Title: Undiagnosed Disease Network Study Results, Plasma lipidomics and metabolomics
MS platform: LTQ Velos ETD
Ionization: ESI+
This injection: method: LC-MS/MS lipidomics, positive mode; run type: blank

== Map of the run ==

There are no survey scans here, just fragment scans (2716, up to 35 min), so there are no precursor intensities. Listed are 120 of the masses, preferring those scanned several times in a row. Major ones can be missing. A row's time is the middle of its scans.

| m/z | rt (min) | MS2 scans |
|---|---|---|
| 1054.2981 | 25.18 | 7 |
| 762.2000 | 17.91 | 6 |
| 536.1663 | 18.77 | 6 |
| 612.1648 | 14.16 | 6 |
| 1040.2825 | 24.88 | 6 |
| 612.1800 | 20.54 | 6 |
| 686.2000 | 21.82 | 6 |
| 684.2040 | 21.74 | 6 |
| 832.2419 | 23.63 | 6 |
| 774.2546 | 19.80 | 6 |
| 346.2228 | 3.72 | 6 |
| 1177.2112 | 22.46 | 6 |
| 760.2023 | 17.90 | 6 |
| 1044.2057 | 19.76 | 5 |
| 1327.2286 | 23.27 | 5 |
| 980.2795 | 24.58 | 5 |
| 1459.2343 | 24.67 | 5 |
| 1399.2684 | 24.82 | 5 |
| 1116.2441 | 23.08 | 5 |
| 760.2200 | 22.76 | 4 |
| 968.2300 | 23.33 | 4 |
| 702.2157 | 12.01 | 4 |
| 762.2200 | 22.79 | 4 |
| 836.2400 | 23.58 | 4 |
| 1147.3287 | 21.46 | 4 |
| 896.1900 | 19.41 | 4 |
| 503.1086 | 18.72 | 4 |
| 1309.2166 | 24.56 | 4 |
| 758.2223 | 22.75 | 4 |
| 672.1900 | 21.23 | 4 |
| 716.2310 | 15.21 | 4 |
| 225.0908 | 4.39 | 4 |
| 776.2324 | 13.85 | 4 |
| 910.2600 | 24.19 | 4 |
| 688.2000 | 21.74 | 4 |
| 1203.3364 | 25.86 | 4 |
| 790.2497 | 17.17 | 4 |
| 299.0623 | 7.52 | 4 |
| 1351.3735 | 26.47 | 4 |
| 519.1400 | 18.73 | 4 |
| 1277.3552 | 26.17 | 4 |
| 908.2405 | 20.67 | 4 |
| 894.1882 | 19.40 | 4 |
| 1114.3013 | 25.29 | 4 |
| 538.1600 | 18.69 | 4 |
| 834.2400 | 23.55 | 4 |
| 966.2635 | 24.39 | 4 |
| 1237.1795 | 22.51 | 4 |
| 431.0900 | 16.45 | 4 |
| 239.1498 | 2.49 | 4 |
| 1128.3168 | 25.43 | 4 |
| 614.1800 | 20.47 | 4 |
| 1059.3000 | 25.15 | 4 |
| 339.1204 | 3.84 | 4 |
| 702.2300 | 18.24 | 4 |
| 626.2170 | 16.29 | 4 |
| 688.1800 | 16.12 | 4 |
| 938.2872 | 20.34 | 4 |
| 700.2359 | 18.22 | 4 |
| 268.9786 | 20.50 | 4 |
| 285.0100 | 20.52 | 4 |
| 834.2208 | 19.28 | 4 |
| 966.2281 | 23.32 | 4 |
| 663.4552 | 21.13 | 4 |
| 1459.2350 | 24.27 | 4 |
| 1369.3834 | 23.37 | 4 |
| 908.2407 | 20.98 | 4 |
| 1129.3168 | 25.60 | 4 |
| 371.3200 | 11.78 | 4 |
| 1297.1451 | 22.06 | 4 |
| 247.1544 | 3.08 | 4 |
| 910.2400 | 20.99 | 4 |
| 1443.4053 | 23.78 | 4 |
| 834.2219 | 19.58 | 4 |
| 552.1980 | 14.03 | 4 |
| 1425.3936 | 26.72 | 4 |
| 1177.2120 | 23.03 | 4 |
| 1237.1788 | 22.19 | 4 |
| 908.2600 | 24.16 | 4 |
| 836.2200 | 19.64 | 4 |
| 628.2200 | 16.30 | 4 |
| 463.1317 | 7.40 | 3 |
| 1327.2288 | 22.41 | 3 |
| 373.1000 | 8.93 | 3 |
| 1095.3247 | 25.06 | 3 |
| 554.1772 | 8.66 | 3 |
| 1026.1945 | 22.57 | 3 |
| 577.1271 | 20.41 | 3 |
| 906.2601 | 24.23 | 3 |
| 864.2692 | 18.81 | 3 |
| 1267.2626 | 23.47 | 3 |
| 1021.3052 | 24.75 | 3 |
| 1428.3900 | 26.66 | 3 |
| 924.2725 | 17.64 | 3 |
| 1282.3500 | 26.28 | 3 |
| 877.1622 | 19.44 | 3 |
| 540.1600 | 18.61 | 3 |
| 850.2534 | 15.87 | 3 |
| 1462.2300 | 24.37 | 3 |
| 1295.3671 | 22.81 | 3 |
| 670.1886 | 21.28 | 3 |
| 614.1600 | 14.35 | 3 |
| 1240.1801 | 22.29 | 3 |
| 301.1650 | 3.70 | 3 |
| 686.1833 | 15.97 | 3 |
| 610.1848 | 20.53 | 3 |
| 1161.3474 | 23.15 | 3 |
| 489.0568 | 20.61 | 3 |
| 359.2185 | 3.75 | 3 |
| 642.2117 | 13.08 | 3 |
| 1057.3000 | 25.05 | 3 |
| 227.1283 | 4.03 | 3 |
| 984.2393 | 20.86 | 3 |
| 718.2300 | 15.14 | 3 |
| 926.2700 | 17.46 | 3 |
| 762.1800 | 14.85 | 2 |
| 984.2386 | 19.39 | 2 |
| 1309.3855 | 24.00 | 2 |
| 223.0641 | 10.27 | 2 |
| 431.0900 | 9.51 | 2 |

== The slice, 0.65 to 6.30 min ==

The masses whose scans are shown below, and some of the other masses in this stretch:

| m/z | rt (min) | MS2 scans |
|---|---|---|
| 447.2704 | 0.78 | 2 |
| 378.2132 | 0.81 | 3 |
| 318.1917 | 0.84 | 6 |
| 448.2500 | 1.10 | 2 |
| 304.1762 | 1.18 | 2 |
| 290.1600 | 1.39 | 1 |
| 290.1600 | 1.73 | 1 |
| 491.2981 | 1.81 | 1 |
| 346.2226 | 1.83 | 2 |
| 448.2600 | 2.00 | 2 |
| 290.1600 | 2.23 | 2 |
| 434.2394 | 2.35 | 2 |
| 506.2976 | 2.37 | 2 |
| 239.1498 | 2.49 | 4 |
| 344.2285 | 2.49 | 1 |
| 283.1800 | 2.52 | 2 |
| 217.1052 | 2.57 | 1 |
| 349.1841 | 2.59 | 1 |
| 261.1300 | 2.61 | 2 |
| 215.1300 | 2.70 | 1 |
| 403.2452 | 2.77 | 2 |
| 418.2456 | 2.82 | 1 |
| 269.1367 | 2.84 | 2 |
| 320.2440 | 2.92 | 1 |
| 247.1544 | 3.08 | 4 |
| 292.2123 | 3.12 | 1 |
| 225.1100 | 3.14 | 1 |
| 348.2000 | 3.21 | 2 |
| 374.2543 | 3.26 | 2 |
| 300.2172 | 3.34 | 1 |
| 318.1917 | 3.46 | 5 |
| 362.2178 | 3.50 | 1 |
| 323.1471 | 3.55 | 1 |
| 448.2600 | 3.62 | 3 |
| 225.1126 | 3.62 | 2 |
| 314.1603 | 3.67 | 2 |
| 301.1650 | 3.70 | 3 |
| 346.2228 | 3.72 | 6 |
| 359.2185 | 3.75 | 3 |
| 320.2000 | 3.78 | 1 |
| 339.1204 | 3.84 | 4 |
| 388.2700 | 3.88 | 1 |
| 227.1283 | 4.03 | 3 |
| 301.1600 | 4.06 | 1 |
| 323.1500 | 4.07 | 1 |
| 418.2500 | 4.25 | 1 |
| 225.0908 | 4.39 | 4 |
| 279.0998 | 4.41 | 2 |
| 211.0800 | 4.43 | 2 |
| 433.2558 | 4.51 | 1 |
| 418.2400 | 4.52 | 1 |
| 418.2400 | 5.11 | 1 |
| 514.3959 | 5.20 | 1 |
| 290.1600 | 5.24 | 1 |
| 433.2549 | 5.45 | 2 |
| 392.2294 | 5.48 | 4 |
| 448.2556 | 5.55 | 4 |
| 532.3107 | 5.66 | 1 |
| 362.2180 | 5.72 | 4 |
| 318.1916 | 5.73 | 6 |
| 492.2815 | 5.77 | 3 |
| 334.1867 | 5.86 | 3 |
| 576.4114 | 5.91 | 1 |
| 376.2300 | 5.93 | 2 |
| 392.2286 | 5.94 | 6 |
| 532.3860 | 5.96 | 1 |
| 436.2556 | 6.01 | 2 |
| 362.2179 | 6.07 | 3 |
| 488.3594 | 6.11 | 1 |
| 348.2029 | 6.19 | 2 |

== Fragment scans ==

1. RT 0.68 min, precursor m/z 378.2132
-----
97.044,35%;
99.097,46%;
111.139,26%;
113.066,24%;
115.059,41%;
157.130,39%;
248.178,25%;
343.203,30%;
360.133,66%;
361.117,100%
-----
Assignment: Tentative composition C17H32NO8+. A better scan would help confirm this. Some main peaks are unassigned, so the spectrum may be mixed.

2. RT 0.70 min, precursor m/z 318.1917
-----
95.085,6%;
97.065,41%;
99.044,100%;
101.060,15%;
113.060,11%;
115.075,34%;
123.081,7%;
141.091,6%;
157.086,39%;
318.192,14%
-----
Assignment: Ion C15H28NO6+, likely [M+NH4]+ of C15H24O6; structure open.
Assigned peaks: 95.085 C7H11+; 97.065 C6H9O+; 99.044 C5H7O2+; 101.060 C5H9O2+; 113.060 C6H9O2+; 115.075 C6H11O2+; 123.081 C8H11O+; 141.091 C8H13O2+; 157.086 C8H13O3+; 318.192 C15H28NO6+ precursor
Candidates for C15H24O6 [M+NH4]+, with the chance of each: CC=COC1C(C2COC(C)(C)O2)OC2OC(C)(C)OC21 (0.11); none of these (0.89)

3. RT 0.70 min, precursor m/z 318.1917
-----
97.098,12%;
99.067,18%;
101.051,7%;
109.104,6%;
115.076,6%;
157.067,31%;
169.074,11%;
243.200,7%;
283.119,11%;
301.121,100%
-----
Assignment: Composition C15H28NO6+; not identified further. A better scan would help confirm this. Some main peaks are unassigned, so the spectrum may be mixed.

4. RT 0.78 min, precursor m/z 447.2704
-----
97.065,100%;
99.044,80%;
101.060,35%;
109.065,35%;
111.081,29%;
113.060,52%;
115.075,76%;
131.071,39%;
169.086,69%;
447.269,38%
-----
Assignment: Small ions: 169.086 C9H13O3+, 131.071 C6H11O3+, 115.075 C6H11O2+, 113.060 C6H9O2+, 111.081 C7H11O+, 109.065 C7H9O+, 101.060 C5H9O2+, 99.044 C5H7O2+, 97.065 C6H9O+. Ranked ion formulas (unconfirmed): C21H39N2O8+ 0.48.

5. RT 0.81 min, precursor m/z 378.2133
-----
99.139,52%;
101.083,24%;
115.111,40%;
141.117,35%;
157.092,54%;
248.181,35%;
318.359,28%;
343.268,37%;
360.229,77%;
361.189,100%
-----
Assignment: Tentative composition C17H32NO8+. A better scan would help confirm this. Some main peaks are unassigned, so the spectrum may be mixed.

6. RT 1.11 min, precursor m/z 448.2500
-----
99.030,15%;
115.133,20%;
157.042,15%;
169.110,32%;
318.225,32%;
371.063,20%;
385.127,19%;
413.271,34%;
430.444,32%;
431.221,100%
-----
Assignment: No annotation.

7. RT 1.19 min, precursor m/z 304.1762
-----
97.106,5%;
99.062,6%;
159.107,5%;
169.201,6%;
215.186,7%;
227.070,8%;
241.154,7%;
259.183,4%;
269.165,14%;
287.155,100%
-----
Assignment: Tentative composition C14H26NO6+. A better scan would help confirm this. Some main peaks are unassigned, so the spectrum may be mixed.

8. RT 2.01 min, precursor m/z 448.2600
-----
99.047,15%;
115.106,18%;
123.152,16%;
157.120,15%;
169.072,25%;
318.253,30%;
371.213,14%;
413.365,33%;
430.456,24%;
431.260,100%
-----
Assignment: Small ions: 169.072 C6H9N4O2+.

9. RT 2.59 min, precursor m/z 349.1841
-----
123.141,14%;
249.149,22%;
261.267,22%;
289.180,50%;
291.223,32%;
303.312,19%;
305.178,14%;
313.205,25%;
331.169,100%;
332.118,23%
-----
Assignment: Tentative composition C18H23F2N4O+.

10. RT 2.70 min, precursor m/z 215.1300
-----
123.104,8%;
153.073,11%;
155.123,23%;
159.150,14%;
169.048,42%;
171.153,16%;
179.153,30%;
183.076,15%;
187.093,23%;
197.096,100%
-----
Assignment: Losses from the precursor: HCl to 179.153.

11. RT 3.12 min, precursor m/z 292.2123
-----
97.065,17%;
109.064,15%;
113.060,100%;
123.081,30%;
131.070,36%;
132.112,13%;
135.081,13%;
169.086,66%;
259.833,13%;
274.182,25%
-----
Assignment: Tentative composition C14H30NO5+.
Assigned peaks: 97.065 C6H9O+; 109.064 C7H9O+; 113.060 C6H9O2+; 123.081 C8H11O+; 131.070 C6H11O3+; 135.081 C9H11O+

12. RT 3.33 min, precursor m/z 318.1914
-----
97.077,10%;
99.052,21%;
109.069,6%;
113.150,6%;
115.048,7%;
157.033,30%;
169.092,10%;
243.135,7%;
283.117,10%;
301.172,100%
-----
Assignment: Composition C15H28NO6+; not identified further. A better scan would help confirm this. Some main peaks are unassigned, so the spectrum may be mixed.

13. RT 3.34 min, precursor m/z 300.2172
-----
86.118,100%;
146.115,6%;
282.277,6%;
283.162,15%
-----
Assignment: Tentative composition C16H30NO4+. A better scan would help confirm this.

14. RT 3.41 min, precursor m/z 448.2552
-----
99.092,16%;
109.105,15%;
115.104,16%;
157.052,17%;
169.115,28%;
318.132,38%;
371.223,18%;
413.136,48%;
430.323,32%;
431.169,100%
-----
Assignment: Small ions: 99.092 C5H11N2+.

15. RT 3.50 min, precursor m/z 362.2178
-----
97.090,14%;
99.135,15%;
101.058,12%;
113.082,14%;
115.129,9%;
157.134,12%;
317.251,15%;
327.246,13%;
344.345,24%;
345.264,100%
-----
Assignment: Composition C17H32NO7+; not identified further. A better scan would help confirm this. Some main peaks are unassigned, so the spectrum may be mixed.

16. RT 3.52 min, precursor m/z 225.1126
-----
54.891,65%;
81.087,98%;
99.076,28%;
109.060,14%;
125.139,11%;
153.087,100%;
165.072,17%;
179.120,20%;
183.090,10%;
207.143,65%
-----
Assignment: Composition C12H17O4+; not identified further. A better scan would help confirm this. Some main peaks are unassigned, so the spectrum may be mixed.

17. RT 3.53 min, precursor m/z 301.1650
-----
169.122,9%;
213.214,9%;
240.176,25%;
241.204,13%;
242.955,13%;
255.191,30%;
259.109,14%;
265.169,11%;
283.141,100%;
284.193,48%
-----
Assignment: Tentative composition C15H25O6+. Another ion of the same compound would help confirm this. Some main peaks are unassigned, so the spectrum may be mixed.

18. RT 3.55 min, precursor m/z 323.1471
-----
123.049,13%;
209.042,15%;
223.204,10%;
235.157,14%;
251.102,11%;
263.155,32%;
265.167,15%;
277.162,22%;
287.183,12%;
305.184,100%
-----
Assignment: Tentative composition C15H24NaO6+. Another ion of the same compound would help confirm this.

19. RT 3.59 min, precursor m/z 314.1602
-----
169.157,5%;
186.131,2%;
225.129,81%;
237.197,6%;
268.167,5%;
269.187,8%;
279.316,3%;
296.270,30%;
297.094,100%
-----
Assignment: Composition C15H24NO6+; not identified further. A better scan would help confirm this. Some main peaks are unassigned, so the spectrum may be mixed.

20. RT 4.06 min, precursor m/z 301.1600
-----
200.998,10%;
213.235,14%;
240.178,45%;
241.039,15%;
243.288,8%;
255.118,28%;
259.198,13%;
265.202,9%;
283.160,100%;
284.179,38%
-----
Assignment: Losses from the precursor: C2H6O to 255.118.

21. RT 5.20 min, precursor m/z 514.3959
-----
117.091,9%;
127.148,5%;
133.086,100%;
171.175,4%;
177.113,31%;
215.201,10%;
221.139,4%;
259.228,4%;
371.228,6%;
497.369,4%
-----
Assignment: Tentatively CCCCCCCCCOCCOCCOCCOCCOCCOCCOCCOCCO (C25H52O9, [M+NH4]+).
Assigned peaks: 117.091 C6H13O2+; 127.148 C9H19+; 133.086 C6H13O3+; 171.175 C11H23O+; 177.113 C8H17O4+; 215.201 C13H27O2+; 221.139 C10H21O5+; 371.228 C16H35O9+
Candidates for C25H52O9 [M+NH4]+, with the chance of each: CCCCCCCCCOCCOCCOCCOCCOCCOCCOCCOCCO (0.56); none of these (0.44)

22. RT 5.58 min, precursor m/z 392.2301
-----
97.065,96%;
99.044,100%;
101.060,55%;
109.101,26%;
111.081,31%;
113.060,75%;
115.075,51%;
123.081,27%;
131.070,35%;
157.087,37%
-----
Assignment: Tentative composition C18H34NO8+.
Assigned peaks: 97.065 C6H9O+; 99.044 C5H7O2+; 101.060 C5H9O2+; 109.101 C8H13+; 111.081 C7H11O+; 113.060 C6H9O2+; 115.075 C6H11O2+; 123.081 C8H11O+; 131.070 C6H11O3+; 157.087 C8H13O3+

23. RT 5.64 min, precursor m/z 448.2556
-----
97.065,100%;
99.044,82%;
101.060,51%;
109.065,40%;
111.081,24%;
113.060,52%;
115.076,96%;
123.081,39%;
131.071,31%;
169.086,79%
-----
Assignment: Tentative composition C21H38NO9+.
Assigned peaks: 97.065 C6H9O+; 99.044 C5H7O2+; 101.060 C5H9O2+; 109.065 C7H9O+; 111.081 C7H11O+; 113.060 C6H9O2+; 115.076 C6H11O2+; 123.081 C8H11O+; 131.071 C6H11O3+; 169.086 C9H13O3+

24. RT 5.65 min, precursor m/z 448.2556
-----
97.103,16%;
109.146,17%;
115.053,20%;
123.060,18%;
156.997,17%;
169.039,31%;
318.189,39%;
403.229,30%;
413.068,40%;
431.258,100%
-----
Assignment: No annotation.

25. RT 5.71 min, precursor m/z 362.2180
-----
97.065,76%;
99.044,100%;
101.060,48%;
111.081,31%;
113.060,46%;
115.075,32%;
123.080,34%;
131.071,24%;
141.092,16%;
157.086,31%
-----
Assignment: Ion C17H32NO7+, likely [M+NH4]+ of C17H28O7; structure open.
Assigned peaks: 97.065 C6H9O+; 99.044 C5H7O2+; 101.060 C5H9O2+; 111.081 C7H11O+; 113.060 C6H9O2+; 115.075 C6H11O2+; 123.080 C8H11O+; 131.071 C6H11O3+; 141.092 C8H13O2+; 157.086 C8H13O3+

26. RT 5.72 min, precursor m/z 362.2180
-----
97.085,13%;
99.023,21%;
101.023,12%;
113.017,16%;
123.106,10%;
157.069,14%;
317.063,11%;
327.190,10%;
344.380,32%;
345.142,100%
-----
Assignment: Composition C17H32NO7+; not identified further. A better scan would help confirm this. Some main peaks are unassigned, so the spectrum may be mixed.

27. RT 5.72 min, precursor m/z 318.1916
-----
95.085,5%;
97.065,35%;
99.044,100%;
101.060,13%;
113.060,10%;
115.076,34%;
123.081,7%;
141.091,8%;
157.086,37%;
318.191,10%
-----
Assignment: Ion C15H28NO6+, likely [M+NH4]+ of C15H24O6; structure open.
Assigned peaks: 95.085 C7H11+; 97.065 C6H9O+; 99.044 C5H7O2+; 101.060 C5H9O2+; 113.060 C6H9O2+; 115.076 C6H11O2+; 123.081 C8H11O+; 141.091 C8H13O2+; 157.086 C8H13O3+; 318.191 C15H28NO6+ precursor
Candidates for C15H24O6 [M+NH4]+, with the chance of each: CC=COC1C(C2COC(C)(C)O2)OC2OC(C)(C)OC21 (0.11); none of these (0.89)

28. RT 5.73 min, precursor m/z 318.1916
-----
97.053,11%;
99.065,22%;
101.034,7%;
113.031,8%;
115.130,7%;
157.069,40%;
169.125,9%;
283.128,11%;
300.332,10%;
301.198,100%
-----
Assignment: Composition C15H28NO6+; not identified further. A better scan would help confirm this. Some main peaks are unassigned, so the spectrum may be mixed.

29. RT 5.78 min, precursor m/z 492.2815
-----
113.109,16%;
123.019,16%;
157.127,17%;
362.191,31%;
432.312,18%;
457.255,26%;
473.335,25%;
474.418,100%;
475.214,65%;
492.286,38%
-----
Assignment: Composition C23H42NO10+; not identified further. A better scan would help confirm this. Some main peaks are unassigned, so the spectrum may be mixed.

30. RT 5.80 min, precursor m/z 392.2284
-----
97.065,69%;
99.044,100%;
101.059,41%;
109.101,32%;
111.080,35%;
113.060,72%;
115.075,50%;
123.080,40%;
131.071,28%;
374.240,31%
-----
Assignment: Tentative composition C18H34NO8+.
Assigned peaks: 97.065 C6H9O+; 99.044 C5H7O2+; 101.059 C5H9O2+; 109.101 C8H13+; 111.080 C7H11O+; 113.060 C6H9O2+; 115.075 C6H11O2+; 123.080 C8H11O+; 131.071 C6H11O3+

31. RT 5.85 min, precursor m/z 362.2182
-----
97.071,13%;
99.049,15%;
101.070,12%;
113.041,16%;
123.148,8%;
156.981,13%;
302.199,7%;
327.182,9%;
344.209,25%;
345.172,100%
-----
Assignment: Composition C17H32NO7+; not identified further. A better scan would help confirm this. Some main peaks are unassigned, so the spectrum may be mixed.

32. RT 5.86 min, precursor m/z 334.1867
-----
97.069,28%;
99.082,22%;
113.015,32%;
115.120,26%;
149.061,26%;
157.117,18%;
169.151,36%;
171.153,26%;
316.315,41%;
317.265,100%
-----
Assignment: Composition C15H28NO7+; not identified further. A better scan would help confirm this. Some main peaks are unassigned, so the spectrum may be mixed.

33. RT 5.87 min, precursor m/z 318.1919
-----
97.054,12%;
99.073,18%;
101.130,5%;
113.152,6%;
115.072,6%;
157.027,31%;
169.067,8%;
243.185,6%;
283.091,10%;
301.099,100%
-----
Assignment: Composition C15H28NO6+; not identified further. A better scan would help confirm this. Some main peaks are unassigned, so the spectrum may be mixed.

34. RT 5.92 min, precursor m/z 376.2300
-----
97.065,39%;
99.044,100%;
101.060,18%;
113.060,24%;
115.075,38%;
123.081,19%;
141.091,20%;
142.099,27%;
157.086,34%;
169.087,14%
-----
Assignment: Ranked ion formulas (unconfirmed): C16H35NNaO7+ 0.72. The first would be C16H35NO7 as [M+Na]+. Assuming C16H35NNaO7+: fragments: 169.087 C9H13O3+, 157.086 C8H13O3+, 141.091 C8H13O2+, 123.081 C8H11O+, 115.075 C6H11O2+, 113.060 C6H9O2+, 101.060 C5H9O2+, 99.044 C5H7O2+, 97.065 C6H9O+.

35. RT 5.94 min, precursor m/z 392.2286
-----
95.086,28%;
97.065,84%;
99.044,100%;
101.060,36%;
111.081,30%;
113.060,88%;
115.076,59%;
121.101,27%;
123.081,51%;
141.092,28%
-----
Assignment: Tentative composition C18H34NO8+.
Assigned peaks: 95.086 C7H11+; 97.065 C6H9O+; 99.044 C5H7O2+; 101.060 C5H9O2+; 111.081 C7H11O+; 113.060 C6H9O2+; 115.076 C6H11O2+; 121.101 C9H13+; 123.081 C8H11O+; 141.092 C8H13O2+

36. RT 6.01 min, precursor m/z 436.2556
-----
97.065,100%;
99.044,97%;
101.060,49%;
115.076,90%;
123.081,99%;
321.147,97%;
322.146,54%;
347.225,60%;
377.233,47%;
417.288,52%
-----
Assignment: Small ions: 123.081 C8H11O+, 115.076 C6H11O2+, 101.060 C5H9O2+, 99.044 C5H7O2+, 97.065 C6H9O+.

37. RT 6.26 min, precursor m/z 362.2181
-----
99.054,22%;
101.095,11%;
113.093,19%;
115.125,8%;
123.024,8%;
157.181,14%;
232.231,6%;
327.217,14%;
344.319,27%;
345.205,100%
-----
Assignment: Composition C17H32NO7+; not identified further. A better scan would help confirm this. Some main peaks are unassigned, so the spectrum may be mixed.

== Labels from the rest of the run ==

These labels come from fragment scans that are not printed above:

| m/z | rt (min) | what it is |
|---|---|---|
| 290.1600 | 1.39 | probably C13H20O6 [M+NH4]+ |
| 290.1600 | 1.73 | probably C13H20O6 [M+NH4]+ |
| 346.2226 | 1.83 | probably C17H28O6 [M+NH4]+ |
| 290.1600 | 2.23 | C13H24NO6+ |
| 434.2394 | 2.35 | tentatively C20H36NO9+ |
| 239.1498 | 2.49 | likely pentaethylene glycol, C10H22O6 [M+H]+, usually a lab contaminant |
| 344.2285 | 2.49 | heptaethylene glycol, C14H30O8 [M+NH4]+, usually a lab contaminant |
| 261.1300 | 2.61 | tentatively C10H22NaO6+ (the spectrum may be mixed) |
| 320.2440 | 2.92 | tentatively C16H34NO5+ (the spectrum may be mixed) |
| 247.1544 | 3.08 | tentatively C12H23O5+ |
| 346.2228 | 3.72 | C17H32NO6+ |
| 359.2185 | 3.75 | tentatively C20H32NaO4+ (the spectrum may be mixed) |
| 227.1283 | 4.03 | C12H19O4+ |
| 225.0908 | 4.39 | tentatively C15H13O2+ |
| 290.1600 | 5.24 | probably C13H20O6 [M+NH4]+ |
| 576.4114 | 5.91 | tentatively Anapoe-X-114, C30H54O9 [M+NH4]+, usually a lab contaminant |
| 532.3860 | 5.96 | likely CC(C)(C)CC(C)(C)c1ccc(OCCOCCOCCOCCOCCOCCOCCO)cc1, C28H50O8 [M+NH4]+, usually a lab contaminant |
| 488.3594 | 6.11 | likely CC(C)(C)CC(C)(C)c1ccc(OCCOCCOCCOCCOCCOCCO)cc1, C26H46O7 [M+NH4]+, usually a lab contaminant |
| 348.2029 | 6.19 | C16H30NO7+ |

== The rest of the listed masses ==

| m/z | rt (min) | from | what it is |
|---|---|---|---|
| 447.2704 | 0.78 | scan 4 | not assigned |
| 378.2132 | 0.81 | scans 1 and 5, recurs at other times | tentatively C17H32NO8+ (the spectrum may be mixed) (perhaps background, or a peak's tail) |
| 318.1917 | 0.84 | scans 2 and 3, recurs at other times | probably C15H24O6 [M+NH4]+ (perhaps background, or a peak's tail) |
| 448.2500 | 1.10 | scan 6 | not assigned |
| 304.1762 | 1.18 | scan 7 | tentatively C14H26NO6+ (the spectrum may be mixed) |
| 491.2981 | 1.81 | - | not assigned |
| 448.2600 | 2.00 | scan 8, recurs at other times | not assigned (perhaps background, or a peak's tail) |
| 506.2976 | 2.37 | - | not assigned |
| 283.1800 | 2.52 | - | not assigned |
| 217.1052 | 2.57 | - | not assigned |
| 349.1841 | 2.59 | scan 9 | tentatively C18H23F2N4O+ |
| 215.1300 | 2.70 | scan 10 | not assigned |
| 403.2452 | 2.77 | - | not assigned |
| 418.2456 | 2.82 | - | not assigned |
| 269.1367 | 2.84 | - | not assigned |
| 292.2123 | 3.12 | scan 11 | tentatively C14H30NO5+ |
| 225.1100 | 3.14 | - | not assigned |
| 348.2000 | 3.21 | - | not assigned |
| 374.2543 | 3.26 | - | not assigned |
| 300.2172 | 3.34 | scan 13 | tentatively C16H30NO4+ |
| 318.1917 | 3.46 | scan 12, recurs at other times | probably C15H28NO6+ (the spectrum may be mixed) (perhaps background, or a peak's tail) |
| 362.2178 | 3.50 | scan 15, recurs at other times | probably C17H32NO7+ (the spectrum may be mixed) (perhaps background, or a peak's tail) |
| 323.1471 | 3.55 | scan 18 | tentatively C15H24NaO6+ |
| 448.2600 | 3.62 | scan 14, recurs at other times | not assigned (perhaps background, or a peak's tail) |
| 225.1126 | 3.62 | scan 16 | probably C12H17O4+ (the spectrum may be mixed) |
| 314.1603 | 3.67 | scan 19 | probably C15H24NO6+ (the spectrum may be mixed) |
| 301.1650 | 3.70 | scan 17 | tentatively C15H25O6+ (the spectrum may be mixed) |
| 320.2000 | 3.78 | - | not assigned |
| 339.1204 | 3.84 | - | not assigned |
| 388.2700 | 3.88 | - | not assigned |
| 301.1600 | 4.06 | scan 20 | not assigned |
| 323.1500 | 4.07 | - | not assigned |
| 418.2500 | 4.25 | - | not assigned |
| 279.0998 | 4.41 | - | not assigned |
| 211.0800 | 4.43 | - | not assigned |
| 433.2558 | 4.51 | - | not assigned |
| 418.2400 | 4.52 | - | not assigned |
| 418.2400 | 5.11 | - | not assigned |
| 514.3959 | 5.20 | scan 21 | tentatively CCCCCCCCCOCCOCCOCCOCCOCCOCCOCCOCCO, C25H52O9 [M+NH4]+, usually a lab contaminant |
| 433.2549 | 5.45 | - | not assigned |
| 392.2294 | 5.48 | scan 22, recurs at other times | tentatively C18H34NO8+ (perhaps background, or a peak's tail) |
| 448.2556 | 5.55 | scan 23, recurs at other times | tentatively C21H38NO9+ (perhaps background, or a peak's tail) |
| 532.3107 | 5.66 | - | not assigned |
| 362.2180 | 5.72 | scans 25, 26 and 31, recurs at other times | probably C17H28O7 [M+NH4]+ (perhaps background, or a peak's tail) |
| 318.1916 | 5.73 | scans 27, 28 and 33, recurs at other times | probably C15H24O6 [M+NH4]+ (perhaps background, or a peak's tail) |
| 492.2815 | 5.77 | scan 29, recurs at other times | probably C23H42NO10+ (the spectrum may be mixed) (perhaps background, or a peak's tail) |
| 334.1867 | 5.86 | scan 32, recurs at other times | probably C15H28NO7+ (the spectrum may be mixed) (perhaps background, or a peak's tail) |
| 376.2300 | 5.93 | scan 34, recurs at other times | not assigned (perhaps background, or a peak's tail) |
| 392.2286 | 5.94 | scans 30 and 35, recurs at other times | tentatively C18H34NO8+ (perhaps background, or a peak's tail) |
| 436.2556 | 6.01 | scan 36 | not assigned |
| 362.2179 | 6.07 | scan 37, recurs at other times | probably C17H32NO7+ (the spectrum may be mixed) (perhaps background, or a peak's tail) |